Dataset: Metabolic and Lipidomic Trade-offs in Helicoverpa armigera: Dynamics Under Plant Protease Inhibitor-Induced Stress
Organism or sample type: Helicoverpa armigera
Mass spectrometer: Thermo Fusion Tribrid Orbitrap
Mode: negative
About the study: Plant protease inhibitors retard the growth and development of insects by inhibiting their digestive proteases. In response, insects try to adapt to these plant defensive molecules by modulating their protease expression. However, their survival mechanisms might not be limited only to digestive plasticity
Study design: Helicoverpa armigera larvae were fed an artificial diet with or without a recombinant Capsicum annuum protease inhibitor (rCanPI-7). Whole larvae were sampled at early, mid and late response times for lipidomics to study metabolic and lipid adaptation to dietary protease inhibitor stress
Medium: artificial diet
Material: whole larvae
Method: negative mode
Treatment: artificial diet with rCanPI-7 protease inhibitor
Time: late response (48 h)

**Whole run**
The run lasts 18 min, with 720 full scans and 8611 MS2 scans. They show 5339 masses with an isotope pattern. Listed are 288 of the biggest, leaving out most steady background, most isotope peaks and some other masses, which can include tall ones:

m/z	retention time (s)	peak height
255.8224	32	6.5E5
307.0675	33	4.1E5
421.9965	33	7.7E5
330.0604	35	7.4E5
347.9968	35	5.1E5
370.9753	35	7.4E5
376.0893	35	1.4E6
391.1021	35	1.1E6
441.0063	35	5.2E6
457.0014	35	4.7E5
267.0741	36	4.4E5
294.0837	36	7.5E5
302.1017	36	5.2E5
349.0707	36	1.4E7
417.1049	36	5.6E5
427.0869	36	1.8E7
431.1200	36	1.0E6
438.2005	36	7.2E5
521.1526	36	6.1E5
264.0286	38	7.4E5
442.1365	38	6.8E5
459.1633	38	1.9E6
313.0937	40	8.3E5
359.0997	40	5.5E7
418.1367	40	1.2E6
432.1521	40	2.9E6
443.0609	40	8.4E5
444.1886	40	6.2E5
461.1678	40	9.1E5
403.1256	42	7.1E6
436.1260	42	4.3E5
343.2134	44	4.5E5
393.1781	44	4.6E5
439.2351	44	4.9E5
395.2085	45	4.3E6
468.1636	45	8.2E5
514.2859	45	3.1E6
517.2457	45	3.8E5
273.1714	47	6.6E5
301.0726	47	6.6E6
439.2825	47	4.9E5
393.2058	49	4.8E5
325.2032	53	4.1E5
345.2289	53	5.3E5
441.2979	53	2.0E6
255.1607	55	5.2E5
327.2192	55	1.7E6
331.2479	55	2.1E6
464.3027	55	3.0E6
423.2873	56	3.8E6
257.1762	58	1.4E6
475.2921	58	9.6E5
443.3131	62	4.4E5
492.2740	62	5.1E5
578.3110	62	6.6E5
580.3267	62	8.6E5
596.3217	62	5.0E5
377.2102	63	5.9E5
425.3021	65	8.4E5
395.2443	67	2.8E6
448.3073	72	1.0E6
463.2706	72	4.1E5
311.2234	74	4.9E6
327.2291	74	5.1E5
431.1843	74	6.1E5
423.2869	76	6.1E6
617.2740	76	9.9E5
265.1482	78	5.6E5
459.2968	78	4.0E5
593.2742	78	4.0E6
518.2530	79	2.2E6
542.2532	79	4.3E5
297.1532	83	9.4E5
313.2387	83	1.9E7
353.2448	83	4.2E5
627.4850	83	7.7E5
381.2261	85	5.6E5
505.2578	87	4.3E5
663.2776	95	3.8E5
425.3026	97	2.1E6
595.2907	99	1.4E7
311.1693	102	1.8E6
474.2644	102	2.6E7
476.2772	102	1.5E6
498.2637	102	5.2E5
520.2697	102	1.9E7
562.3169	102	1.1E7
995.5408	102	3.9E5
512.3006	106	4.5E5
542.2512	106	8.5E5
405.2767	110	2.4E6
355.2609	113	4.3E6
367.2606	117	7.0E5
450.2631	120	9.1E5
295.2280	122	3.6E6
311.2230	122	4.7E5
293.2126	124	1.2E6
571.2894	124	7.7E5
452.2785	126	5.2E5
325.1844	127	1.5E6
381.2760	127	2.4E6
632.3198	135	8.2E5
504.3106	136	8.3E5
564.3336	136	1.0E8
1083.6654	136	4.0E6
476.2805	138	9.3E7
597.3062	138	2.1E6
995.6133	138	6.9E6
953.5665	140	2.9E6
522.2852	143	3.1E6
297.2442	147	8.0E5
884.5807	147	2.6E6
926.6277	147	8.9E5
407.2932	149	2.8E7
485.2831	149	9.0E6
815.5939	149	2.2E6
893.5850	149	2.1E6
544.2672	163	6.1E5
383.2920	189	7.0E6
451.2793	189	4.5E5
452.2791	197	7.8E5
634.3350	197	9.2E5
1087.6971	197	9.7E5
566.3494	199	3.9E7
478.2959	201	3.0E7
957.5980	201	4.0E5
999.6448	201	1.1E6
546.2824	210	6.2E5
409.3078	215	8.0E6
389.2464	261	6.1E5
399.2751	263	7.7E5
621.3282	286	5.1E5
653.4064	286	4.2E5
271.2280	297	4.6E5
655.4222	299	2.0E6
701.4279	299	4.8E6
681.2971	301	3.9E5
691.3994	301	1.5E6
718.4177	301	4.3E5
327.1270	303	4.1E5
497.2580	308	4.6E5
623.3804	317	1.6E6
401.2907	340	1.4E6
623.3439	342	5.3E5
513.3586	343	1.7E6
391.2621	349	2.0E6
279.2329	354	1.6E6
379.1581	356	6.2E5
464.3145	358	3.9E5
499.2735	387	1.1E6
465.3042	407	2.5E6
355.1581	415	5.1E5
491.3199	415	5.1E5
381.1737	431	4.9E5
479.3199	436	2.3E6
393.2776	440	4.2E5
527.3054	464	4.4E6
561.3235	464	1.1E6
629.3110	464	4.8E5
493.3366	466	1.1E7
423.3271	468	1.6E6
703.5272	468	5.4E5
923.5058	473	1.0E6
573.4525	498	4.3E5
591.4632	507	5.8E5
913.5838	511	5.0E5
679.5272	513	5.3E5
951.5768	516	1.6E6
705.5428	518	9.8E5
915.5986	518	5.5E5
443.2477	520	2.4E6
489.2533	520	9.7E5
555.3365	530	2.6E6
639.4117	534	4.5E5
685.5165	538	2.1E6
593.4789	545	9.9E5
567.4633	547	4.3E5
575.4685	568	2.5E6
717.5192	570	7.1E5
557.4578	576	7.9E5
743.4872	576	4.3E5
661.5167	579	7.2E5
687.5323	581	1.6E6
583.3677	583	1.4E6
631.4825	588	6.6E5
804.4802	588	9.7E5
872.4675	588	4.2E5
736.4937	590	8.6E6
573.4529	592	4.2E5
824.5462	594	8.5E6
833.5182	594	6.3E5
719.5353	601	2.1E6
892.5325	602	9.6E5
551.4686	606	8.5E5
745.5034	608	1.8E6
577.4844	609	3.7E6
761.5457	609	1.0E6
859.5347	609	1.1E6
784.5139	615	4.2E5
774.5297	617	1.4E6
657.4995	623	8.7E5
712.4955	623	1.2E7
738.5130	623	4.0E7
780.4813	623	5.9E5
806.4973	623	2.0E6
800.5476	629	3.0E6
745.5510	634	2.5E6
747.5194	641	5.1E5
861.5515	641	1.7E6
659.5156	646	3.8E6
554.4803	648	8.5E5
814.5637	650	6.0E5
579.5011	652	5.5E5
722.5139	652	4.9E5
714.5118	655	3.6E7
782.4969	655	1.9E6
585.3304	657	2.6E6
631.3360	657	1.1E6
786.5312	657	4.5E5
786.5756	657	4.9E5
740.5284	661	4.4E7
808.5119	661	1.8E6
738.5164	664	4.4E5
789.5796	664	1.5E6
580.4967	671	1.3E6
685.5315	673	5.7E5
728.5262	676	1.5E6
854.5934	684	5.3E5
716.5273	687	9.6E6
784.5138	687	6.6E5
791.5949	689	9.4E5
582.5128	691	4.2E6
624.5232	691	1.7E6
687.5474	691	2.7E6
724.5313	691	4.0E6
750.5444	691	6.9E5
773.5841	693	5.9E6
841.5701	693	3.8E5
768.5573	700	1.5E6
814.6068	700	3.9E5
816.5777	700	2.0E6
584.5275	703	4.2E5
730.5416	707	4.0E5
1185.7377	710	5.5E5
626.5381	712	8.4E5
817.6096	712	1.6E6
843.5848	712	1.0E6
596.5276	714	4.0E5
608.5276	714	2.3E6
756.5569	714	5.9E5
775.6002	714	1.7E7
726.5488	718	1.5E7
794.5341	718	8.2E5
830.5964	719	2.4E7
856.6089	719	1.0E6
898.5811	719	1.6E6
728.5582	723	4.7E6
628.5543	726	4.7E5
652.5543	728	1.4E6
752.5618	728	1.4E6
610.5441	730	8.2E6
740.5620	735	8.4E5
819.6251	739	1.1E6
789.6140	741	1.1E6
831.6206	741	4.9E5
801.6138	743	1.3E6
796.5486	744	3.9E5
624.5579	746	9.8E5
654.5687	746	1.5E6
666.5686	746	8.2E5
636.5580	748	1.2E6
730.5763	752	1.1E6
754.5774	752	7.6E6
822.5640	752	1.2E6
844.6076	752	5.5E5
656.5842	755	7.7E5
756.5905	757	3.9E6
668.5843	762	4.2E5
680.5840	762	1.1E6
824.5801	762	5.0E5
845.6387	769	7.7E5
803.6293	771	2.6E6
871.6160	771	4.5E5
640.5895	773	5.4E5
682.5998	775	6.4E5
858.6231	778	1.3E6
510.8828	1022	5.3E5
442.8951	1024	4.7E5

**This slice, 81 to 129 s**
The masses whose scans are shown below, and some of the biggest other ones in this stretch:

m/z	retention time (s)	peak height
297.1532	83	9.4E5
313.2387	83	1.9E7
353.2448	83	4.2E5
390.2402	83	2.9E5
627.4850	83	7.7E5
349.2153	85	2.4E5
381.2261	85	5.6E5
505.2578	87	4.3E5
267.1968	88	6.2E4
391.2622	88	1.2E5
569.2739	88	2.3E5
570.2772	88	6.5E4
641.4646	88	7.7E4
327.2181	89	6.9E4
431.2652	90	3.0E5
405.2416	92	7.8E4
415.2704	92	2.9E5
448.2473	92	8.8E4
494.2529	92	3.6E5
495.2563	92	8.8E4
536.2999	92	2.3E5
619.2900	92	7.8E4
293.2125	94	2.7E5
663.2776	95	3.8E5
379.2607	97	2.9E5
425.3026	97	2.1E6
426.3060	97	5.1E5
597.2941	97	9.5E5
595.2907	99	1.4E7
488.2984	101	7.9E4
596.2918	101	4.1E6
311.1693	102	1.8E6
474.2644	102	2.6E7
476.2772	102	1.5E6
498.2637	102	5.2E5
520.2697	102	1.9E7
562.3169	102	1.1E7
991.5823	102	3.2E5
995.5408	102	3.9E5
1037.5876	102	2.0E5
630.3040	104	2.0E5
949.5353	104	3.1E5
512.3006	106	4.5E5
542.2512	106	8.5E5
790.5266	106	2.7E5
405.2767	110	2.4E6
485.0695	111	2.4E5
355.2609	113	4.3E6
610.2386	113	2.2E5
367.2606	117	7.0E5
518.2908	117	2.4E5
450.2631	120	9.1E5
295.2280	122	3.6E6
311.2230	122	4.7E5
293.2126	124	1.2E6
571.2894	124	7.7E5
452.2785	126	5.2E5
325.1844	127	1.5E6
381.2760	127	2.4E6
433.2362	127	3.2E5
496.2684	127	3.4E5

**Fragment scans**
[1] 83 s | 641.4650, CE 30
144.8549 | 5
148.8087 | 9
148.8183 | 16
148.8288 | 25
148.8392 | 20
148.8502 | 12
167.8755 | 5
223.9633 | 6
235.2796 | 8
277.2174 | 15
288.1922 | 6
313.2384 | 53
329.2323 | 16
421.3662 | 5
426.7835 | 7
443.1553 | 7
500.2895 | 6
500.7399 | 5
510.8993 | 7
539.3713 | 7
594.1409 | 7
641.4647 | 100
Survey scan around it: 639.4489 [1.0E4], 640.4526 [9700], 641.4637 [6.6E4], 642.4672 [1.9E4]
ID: Ion formula probably C36H65O9-. This ion alone may not settle the call.

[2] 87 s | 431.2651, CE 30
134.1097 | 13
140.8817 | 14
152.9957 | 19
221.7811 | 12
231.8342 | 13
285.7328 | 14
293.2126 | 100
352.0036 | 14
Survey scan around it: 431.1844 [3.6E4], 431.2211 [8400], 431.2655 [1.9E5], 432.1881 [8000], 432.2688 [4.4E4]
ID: Ion formula probably C22H39O8-. (p = 0.51).
Peaks: 134.1097 C10H14-• | 293.2126 C18H29O3- (loss of C4H10O5)

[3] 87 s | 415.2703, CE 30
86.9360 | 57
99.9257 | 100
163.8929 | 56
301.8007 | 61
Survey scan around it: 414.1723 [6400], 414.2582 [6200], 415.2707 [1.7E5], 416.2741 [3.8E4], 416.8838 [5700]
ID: Ion formula probably C22H39O7-. Some main peaks are unassigned, so the spectrum may be mixed.

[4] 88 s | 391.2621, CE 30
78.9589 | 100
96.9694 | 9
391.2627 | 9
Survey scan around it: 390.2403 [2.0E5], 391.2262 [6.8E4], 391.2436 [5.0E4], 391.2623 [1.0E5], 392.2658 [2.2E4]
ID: The ion is C20H40O5P-. (p = 0.90).
Peaks: 78.9589 O3P- | 96.9694 H2O4P- | 391.2627 C20H40O5P- precursor
Ranked candidates for C20H41O5P [M-H]-: 2-[(Z)-octadec-9-enoxy]ethyl dihydrogen phosphate, CCCCCCCCC=CCCCCCCCCOCCOP(=O)(O)O, p=0.14 | (5-pentadecyloxolan-2-yl)methyl dihydrogen phosphate, CCCCCCCCCCCCCCCC1CCC(COP(=O)(O)O)O1, p=0.07 | CCCCCCCCCCCCCC=CC(O)C(C)(C)COP(=O)(O)O, p=0.05 | 2-[(Z)-octadec-9-en-2-yl]oxyethyl dihydrogen phosphate, CCCCCCCCC=CCCCCCCC(C)OCCOP(=O)(O)O, p=0.03 | other, p=0.71

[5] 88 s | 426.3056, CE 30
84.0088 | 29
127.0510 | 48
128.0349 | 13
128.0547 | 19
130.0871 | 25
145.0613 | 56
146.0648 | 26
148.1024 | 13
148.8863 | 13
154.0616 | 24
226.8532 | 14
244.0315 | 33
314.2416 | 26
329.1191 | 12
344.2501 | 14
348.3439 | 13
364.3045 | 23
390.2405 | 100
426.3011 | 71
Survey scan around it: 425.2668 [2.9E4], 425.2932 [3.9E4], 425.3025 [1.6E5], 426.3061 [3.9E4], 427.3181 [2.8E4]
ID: The ion is C23H41N2O5-. What was isolated is the M+1 isotope of that ion.

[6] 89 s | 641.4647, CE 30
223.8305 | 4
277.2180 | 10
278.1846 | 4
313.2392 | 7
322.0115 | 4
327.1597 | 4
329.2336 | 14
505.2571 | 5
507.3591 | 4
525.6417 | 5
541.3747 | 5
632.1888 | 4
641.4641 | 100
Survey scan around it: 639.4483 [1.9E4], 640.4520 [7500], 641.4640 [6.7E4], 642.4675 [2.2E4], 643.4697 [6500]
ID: Ion formula probably C36H65O9-. (p = 0.76).
Peaks: 277.2180 C18H29O2- | 313.2392 C18H33O4- | 327.1597 C20H23O4- | 329.2336 C18H33O5- | 541.3747 C30H53O8- (loss of C6H12O) | 641.4641 C36H65O9- precursor

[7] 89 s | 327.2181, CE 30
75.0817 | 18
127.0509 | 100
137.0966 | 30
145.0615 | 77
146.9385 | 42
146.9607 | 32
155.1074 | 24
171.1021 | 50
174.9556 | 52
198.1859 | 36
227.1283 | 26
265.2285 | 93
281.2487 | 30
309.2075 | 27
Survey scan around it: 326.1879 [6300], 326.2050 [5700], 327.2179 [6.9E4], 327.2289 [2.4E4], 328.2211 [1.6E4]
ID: C18H31O5-; most likely C18H32O5 as [M-H]-. No structure assigned. Some main peaks are unassigned, so the spectrum may be mixed.

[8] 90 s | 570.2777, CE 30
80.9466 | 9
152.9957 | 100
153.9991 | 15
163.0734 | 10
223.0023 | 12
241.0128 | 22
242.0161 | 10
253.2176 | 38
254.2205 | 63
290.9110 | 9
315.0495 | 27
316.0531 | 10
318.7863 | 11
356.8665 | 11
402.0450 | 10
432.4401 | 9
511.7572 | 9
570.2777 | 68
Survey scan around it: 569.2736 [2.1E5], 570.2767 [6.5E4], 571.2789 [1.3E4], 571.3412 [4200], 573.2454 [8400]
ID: The ion is C25H46O12P-. (p = 0.98) Class: Glycerophospholipids. What was isolated is the M+1 isotope of that ion.

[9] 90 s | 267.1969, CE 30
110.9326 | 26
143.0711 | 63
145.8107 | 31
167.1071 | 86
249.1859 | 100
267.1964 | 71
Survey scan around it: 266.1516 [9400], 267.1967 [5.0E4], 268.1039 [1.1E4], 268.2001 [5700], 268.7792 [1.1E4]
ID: Tentatively the lipid FA 16:2;O (C16H28O3, [M-H]-). (p = 0.68).
Peaks: 143.0711 C7H11O3- (loss of C9H16) | 167.1071 C10H15O2- (loss of C6H12O) | 249.1859 C16H25O2- (loss of H2O) | 267.1964 C16H27O3- precursor

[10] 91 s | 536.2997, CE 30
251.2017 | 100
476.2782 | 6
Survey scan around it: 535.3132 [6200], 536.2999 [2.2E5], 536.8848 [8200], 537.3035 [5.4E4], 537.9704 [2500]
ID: Tentatively the lipid LPC 16:2 (C24H46NO7P, [M+HCOO]-). (p = 0.70).
Peaks: 251.2017 C16H27O2- | 476.2782 C23H43NO7P- (loss of C2H4O2)

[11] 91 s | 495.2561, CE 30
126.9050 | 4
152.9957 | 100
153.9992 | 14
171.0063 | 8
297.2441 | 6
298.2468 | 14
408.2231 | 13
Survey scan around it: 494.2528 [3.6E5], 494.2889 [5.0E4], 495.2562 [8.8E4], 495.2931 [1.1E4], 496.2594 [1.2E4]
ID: The ion is C22H41NO9P-. What was isolated is the M+1 isotope of that ion. (p = 0.98)

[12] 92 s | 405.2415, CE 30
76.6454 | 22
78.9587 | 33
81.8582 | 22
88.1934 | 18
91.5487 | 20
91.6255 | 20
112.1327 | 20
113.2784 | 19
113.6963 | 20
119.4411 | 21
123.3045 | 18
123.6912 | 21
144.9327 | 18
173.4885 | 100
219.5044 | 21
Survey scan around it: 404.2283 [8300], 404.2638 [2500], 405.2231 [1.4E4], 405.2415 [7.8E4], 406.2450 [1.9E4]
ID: Ion formula probably C20H38O6P-. Some main peaks are unassigned, so the spectrum may be mixed.

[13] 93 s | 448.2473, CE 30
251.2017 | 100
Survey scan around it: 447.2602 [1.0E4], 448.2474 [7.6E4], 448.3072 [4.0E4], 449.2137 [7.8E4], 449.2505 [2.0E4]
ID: [M-H]- of LPE 16:2, C21H40NO7P (rule-based lipid annotation).
Peaks: 251.2017 C16H27O2- (loss of C5H12NO5P)

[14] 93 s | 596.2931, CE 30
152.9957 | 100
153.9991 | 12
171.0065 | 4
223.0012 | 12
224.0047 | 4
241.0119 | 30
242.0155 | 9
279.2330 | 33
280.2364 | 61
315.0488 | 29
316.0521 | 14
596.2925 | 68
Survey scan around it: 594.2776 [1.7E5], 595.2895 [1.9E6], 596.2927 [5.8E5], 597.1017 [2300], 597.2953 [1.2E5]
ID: The ion is C27H48O12P-. (p = 0.98) Class: Glycerophospholipids. What was isolated is the M+1 isotope of that ion.

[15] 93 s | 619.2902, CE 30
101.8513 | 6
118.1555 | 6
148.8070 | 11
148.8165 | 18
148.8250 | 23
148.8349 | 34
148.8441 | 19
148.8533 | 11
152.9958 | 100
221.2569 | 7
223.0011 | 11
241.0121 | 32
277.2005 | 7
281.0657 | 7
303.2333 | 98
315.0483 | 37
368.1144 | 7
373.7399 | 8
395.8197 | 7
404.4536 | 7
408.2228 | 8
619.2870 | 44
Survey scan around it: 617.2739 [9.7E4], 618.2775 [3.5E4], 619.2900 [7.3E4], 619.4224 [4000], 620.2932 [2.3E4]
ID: Level 3: LPI 20:4 | C29H49O12P | [M-H]-. The chain is known only by its carbons and double bonds.
Peaks: 152.9958 C3H6O5P- | 223.0011 C6H8O7P- | 241.0121 C6H10O8P- | 277.2005 C14H29O5- | 303.2333 C20H31O2- | 315.0483 C9H16O10P- | 619.2870 C29H48O12P- precursor

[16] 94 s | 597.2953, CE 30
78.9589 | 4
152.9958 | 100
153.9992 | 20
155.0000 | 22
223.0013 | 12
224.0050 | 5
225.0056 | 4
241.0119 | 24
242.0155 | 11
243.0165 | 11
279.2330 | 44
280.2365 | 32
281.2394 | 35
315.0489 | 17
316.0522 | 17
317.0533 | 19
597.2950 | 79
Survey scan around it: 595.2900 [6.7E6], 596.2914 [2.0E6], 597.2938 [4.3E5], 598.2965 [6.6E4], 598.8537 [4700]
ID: Probably LPI 18:2, C27H49O12P, as [M-H]-. What was isolated is the M+2 isotope of that ion. (p = 0.72)

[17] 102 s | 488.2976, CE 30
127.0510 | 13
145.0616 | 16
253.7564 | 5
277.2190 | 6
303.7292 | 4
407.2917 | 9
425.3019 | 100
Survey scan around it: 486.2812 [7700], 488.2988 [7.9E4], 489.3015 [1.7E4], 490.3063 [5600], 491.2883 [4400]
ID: No confident match or formula.

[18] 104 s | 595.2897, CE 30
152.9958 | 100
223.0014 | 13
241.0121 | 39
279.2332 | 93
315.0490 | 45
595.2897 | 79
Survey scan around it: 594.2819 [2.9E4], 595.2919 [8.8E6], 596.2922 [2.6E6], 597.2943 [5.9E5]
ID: lysophosphatidylinositol; LPI 18:2; C27H49O12P; [M-H]-.
Peaks: 152.9958 C3H6O5P- | 223.0014 C6H8O7P- | 241.0121 C6H10O8P- | 279.2332 C18H31O2- | 595.2897 C27H48O12P- precursor

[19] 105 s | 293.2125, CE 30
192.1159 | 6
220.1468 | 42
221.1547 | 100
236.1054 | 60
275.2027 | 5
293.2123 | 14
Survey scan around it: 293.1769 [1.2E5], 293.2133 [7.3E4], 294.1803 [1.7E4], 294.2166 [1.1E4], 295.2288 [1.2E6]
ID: C18H29O3-; most likely C18H30O3 as [M-H]-. No structure assigned. (p = 0.98).
Peaks: 220.1468 C14H20O2-• | 221.1547 C14H21O2- (loss of C4H8O) | 275.2027 C18H27O2- (loss of H2O) | 293.2123 C18H29O3- precursor

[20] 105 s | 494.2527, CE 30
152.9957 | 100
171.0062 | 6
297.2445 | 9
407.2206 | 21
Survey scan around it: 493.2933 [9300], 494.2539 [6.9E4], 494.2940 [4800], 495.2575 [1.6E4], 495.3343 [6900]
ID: This mass peaks at the same time as that of scan 13, and the two masses fit one molecule, C21H40NO7P, as [M-H]- there and [M+HCOO]- here. The ion is then C22H41NO9P-.
Peaks: 152.9957 C3H6O5P- | 171.0062 C3H8O6P- | 297.2445 C18H33O3- (loss of C4H8NO6P) | 407.2206 C19H36O7P- (loss of C3H5NO2)

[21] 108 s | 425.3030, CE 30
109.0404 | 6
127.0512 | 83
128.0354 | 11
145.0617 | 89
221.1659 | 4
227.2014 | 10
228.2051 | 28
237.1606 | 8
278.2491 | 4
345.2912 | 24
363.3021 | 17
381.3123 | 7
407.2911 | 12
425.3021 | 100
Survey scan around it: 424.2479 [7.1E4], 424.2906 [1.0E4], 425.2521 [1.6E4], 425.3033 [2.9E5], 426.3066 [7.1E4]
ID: C23H41N2O5-; most likely C23H42N2O5 as [M-H]-. No structure assigned. (p = 0.99).
Peaks: 109.0404 C5H5N2O- | 127.0512 C5H7N2O2- | 128.0354 C5H6NO3- | 145.0617 C5H9N2O3- | 221.1659 C13H21N2O- | 227.2014 C14H27O2- (loss of C9H14N2O3) | 237.1606 C13H21N2O2- (loss of C10H20O3) | 278.2491 C18H32NO- (loss of C5H9NO4) | 345.2912 C22H37N2O- (loss of CH4O4) | 363.3021 C22H39N2O2- (loss of CH2O3) | 381.3123 C22H41N2O3- (loss of CO2) | 407.2911 C23H39N2O4- (loss of H2O) | 425.3021 C23H41N2O5- precursor
Ranked candidates for C23H42N2O5 [M-H]-: CCCCCCCCC1OC1CCCCCCCC(=O)NC(CCC(N)=O)C(=O)O (in silico), p=0.06 | other, p=0.94

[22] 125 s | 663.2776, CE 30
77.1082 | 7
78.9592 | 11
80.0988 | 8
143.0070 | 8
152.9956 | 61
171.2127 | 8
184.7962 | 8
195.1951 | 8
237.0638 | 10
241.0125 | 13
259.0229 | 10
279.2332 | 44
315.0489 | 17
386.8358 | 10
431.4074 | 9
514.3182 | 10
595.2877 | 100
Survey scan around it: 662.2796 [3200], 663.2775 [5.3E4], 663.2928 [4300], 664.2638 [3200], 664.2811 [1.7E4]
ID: This mass peaks at the same time as that of scan 18, and together they fit one molecule, C27H49O12P, as [M-H]- there and [M-H+HCOONa]- here. The ion is then C28H49NaO14P-.
Peaks: 78.9592 O3P- | 171.2127 C12H27- | 279.2332 C18H31O2- | 514.3182 C27H46O9-•

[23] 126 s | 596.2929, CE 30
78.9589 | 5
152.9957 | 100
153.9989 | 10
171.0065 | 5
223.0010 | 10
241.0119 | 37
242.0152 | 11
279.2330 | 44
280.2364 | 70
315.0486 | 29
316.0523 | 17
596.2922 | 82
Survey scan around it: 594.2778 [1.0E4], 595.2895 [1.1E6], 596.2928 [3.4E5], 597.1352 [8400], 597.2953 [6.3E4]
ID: The ion is C27H48O12P-. (p = 0.98) Class: Glycerophospholipids. What was isolated is the M+1 isotope of that ion.

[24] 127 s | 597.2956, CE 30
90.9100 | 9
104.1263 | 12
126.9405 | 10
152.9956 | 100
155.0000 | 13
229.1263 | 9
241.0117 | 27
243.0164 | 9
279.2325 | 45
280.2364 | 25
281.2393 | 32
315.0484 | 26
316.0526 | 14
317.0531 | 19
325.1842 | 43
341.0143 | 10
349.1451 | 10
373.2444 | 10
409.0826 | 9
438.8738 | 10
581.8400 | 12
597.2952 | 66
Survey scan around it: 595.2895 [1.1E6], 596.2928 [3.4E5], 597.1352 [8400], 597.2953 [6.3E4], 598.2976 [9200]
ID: Ion formula probably C27H48O12P-. What was isolated is the M+2 isotope of that ion. (p = 0.83)

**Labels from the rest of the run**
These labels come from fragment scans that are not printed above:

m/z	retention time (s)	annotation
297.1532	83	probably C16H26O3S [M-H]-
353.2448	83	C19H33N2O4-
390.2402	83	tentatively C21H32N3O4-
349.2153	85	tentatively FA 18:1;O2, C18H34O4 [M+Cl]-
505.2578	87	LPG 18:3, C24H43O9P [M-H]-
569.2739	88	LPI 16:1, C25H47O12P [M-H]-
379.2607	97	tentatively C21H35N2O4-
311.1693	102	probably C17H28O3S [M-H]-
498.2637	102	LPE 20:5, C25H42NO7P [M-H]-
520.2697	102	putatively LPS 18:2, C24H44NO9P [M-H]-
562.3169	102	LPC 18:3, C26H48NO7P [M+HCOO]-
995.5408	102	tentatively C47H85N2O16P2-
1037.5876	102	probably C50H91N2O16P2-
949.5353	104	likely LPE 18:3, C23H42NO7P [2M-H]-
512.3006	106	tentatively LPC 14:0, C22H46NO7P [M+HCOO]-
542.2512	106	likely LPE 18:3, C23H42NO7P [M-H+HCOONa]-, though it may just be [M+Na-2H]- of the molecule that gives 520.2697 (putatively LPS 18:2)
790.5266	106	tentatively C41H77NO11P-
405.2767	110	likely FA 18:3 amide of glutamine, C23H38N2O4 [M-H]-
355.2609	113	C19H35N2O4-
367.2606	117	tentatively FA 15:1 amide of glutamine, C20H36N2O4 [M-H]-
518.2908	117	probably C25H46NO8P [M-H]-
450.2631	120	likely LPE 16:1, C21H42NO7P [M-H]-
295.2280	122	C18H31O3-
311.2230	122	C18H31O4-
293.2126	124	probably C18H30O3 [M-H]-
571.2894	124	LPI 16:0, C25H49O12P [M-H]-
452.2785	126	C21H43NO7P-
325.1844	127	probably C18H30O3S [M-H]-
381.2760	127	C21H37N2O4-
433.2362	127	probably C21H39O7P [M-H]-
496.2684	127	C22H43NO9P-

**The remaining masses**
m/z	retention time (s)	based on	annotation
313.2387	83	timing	probably [M-H]- of the molecule that gives 349.2153 (tentatively FA 18:1;O2)
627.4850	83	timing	probably [2M-H]- of the molecule that gives 349.2153 (tentatively FA 18:1;O2)
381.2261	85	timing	probably [M-H+HCOONa]- of the molecule that gives 349.2153 (tentatively FA 18:1;O2)
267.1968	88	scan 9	tentatively FA 16:2;O, C16H28O3 [M-H]-
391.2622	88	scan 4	C20H40O5P-
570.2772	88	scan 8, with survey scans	probably an isotope peak of 569.2739
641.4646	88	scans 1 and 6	tentatively C36H65O9-
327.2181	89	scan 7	probably C18H32O5 [M-H]- (the spectrum may be mixed)
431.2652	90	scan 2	tentatively C22H39O8-
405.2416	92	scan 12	tentatively C20H38O6P- (the spectrum may be mixed)
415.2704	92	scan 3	tentatively C22H39O7- (the spectrum may be mixed)
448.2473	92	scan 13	LPE 16:2, C21H40NO7P [M-H]-
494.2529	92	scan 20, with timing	probably [M+HCOO]- of the molecule that gives 448.2473 (LPE 16:2)
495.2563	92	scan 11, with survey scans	probably an isotope peak of 494.2529
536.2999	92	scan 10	tentatively LPC 16:2, C24H46NO7P [M+HCOO]-
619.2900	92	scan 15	LPI 20:4, C29H49O12P [M-H]-
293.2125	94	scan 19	probably C18H30O3 [M-H]-
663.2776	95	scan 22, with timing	probably [M-H+HCOONa]- of the molecule that gives 595.2907 (LPI 18:2)
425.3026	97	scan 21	probably C23H42N2O5 [M-H]-
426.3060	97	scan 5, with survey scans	probably an isotope peak of 425.3026
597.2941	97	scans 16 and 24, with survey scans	probably an isotope peak of 595.2907
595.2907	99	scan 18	LPI 18:2, C27H49O12P [M-H]-
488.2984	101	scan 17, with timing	probably [M+NO3]- of the molecule that gives 425.3026 (C23H42N2O5)
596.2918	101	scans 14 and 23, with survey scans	probably an isotope peak of 595.2907
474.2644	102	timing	probably [M-H]- of the molecule that gives 949.5353 (likely LPE 18:3)
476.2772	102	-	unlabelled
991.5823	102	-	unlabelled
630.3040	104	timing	probably [M+HCOO+HCOONa]- of the molecule that gives 562.3169 (LPC 18:3)
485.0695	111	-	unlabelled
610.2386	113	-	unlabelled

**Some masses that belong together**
- At 85 s, 4 masses probably come from one molecule, tentatively FA 18:1;O2 (C18H34O4): 349.2153 [M+Cl]-, 313.2387 [M-H]-, 381.2261 [M-H+HCOONa]- and 627.4850 [2M-H]-.
- At 92 s, 2 masses probably come from one molecule, LPE 16:2 (C21H40NO7P): 448.2473 [M-H]- and 494.2529 [M+HCOO]-.
- At 97 s, 2 masses probably come from one molecule, C23H42N2O5: 425.3026 [M-H]- and 488.2984 [M+NO3]-.
- At 99 s, 2 masses probably come from one molecule, LPI 18:2 (C27H49O12P): 595.2907 [M-H]- and 663.2776 [M-H+HCOONa]-.
- At 102 s, 2 masses probably come from one molecule, LPC 18:3 (C26H48NO7P): 562.3169 [M+HCOO]- and 630.3040 [M+HCOO+HCOONa]-.
- At 104 s, 2 masses probably come from one molecule, likely LPE 18:3 (C23H42NO7P): 949.5353 [2M-H]- and 474.2644 [M-H]-.